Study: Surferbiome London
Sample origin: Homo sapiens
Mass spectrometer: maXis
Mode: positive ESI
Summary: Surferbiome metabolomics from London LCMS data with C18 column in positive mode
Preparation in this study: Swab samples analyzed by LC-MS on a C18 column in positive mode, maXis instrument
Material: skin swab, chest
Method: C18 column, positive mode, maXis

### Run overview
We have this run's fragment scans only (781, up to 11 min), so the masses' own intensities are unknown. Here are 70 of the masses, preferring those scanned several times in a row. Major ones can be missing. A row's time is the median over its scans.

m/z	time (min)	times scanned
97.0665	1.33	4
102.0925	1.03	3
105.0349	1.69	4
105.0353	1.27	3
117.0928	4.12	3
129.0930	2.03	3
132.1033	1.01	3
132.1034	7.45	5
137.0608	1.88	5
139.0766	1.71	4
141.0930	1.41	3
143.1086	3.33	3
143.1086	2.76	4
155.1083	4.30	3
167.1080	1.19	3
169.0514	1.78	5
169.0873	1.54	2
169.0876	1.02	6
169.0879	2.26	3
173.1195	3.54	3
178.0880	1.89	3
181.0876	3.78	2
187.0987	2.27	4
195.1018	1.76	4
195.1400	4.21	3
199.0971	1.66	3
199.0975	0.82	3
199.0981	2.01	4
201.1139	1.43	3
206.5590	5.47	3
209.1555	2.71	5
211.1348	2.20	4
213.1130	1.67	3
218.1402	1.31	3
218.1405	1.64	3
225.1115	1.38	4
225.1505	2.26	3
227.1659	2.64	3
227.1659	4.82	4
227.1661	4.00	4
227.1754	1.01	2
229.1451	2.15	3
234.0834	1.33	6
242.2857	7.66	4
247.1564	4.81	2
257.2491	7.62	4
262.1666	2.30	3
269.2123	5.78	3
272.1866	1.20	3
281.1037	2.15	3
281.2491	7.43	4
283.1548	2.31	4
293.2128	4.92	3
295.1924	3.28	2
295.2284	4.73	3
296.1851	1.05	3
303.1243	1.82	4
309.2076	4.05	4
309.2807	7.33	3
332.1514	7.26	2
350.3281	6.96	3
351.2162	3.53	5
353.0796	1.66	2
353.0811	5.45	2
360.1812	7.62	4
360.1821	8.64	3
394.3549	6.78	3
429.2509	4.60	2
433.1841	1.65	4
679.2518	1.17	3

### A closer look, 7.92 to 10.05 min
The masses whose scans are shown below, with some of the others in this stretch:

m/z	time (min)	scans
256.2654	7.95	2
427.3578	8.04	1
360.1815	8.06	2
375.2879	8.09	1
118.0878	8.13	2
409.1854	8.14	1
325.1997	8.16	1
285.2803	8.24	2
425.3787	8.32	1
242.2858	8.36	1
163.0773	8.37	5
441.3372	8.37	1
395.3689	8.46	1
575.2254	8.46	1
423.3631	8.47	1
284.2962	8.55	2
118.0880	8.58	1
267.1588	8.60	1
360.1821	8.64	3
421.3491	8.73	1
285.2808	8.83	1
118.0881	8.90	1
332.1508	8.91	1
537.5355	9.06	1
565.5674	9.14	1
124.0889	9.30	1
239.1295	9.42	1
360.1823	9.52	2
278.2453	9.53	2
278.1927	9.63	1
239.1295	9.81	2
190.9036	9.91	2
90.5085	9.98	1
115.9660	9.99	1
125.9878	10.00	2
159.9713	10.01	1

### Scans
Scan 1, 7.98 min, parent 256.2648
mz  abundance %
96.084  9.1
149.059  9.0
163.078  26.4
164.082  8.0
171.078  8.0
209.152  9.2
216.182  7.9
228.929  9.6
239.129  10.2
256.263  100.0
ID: Tentative composition C16H34NO+. This scan alone may not settle the call.

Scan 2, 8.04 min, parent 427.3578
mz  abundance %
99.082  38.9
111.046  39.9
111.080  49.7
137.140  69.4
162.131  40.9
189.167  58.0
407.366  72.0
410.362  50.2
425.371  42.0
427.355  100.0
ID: Tentative composition C29H47O2+. Some main peaks are unassigned, so the spectrum may be mixed.

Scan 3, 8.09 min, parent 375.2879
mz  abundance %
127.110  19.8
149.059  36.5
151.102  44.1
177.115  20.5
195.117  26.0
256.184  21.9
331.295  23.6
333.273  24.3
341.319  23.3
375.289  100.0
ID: Unassigned.

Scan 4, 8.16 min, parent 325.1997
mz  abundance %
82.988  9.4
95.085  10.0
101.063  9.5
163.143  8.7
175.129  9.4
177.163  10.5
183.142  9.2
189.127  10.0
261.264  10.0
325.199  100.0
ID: Ion formula C16H30NaO5+; adduct and structure open. This scan alone may not settle the call.

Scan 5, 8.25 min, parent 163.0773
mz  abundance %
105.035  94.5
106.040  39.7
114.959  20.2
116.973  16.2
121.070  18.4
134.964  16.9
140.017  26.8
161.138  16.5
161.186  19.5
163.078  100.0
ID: No annotation.

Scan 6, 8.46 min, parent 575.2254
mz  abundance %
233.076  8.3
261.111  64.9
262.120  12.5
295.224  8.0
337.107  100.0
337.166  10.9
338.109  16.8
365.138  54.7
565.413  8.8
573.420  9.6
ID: Ion C31H36NaO9+, likely [M+Na]+ of C31H36O9; structure open. This scan alone may not settle the call. Estimated probability 0.71.

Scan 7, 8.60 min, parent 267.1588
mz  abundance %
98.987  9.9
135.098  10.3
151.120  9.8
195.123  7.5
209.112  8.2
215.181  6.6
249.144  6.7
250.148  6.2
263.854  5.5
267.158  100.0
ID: Tentative composition C15H23O4+. This scan alone may not settle the call.

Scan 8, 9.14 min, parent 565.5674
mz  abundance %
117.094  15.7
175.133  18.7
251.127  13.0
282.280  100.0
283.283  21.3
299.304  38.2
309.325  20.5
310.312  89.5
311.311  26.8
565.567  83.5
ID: Assigned product ions: 309.325 C20H41N2+, 299.304 C18H39N2O+. Tentative composition C36H73N2O2+.

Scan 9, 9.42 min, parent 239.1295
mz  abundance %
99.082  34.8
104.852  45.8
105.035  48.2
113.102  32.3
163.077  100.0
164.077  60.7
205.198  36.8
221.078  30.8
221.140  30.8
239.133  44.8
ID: No annotation.

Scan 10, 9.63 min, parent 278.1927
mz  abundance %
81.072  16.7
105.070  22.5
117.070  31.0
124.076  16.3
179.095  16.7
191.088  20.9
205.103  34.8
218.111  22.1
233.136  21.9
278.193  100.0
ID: Low-mass fragments fit 117.070 C9H9+, 105.070 C8H9+.

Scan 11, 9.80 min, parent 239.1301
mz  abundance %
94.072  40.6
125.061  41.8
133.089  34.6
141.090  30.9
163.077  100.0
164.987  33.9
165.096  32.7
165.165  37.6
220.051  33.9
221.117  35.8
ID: Precursor loses H2O to 221.117.

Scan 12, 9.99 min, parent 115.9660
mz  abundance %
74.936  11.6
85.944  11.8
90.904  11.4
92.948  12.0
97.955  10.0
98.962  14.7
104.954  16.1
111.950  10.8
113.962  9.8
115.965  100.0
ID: Reads as inorganic or metal-containing ion. Estimated probability 0.65.

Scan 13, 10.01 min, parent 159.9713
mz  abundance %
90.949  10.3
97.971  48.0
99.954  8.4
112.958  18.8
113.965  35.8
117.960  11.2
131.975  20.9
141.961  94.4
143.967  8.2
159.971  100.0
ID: Reads as inorganic or metal-containing ion. Estimated probability 0.80.

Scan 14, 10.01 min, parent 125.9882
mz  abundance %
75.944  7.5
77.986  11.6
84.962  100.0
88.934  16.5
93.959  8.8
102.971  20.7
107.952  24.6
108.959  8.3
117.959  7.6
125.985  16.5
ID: Reads as inorganic or metal-containing ion. Estimated probability 0.65.

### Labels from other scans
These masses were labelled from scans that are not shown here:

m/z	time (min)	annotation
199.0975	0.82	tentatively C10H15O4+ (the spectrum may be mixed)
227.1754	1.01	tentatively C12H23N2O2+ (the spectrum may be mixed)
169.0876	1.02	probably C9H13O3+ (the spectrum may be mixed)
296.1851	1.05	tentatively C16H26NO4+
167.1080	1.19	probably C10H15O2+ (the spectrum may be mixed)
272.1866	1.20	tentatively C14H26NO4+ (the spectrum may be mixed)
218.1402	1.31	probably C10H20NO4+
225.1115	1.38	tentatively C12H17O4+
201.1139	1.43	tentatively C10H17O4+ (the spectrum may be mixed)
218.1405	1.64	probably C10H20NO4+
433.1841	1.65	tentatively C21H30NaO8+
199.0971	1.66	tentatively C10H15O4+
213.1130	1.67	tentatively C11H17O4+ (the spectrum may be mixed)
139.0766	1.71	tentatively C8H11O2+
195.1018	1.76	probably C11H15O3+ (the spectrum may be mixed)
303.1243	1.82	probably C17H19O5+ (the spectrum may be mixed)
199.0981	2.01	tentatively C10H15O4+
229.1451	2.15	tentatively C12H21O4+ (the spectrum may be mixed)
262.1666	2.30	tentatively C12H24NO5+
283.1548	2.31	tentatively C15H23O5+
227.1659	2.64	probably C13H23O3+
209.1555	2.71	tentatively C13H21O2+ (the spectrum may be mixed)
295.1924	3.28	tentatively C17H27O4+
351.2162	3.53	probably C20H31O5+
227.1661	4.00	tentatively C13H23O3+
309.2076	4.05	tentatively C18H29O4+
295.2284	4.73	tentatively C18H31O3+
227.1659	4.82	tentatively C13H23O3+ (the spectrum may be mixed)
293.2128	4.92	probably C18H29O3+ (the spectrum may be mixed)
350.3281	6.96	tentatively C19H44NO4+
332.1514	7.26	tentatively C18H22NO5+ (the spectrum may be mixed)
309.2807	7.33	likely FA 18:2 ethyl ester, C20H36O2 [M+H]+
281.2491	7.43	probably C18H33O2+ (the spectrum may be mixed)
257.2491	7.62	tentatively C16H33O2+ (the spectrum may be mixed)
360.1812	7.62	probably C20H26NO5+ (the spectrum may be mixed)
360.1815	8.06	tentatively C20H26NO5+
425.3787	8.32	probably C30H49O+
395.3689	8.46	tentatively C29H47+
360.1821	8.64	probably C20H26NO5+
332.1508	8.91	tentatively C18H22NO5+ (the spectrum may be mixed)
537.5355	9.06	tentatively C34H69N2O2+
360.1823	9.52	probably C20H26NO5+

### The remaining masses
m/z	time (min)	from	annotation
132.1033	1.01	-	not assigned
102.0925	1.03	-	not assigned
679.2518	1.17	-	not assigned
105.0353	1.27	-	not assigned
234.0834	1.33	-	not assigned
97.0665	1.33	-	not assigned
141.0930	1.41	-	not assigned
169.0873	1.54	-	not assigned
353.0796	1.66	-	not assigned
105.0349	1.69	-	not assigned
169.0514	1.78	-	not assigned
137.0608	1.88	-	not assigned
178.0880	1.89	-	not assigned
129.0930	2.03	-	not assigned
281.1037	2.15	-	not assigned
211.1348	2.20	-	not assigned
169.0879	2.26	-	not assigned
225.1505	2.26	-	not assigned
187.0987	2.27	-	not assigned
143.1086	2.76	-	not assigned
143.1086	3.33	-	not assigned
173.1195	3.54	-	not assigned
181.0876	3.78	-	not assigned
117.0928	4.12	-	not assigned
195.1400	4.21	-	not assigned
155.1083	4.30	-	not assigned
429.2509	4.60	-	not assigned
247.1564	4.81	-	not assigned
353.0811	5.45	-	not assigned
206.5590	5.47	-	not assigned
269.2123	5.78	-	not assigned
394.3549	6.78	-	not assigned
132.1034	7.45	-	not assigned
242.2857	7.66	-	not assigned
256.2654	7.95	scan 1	tentatively C16H34NO+
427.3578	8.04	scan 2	tentatively C29H47O2+ (the spectrum may be mixed)
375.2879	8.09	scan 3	not assigned
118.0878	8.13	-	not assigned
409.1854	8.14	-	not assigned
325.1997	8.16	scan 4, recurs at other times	probably C16H30NaO5+ (perhaps background, or a peak's tail)
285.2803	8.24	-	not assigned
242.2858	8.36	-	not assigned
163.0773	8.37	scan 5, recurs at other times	not assigned (perhaps background, or a peak's tail)
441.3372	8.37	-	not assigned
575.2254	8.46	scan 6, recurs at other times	probably C31H36O9 [M+Na]+ (perhaps background, or a peak's tail)
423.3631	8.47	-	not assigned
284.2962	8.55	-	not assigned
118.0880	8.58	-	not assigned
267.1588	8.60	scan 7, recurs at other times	tentatively C15H23O4+ (perhaps background, or a peak's tail)
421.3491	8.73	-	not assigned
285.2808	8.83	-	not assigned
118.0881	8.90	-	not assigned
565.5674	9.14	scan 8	tentatively C36H73N2O2+
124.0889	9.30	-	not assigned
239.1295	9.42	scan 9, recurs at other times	not assigned (perhaps background, or a peak's tail)
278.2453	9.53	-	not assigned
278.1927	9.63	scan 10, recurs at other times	not assigned (perhaps background, or a peak's tail)
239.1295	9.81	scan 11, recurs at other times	not assigned (perhaps background, or a peak's tail)
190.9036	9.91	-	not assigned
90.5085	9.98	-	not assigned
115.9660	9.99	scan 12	probably an inorganic or metal-containing ion
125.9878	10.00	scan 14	probably an inorganic or metal-containing ion
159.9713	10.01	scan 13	probably an inorganic or metal-containing ion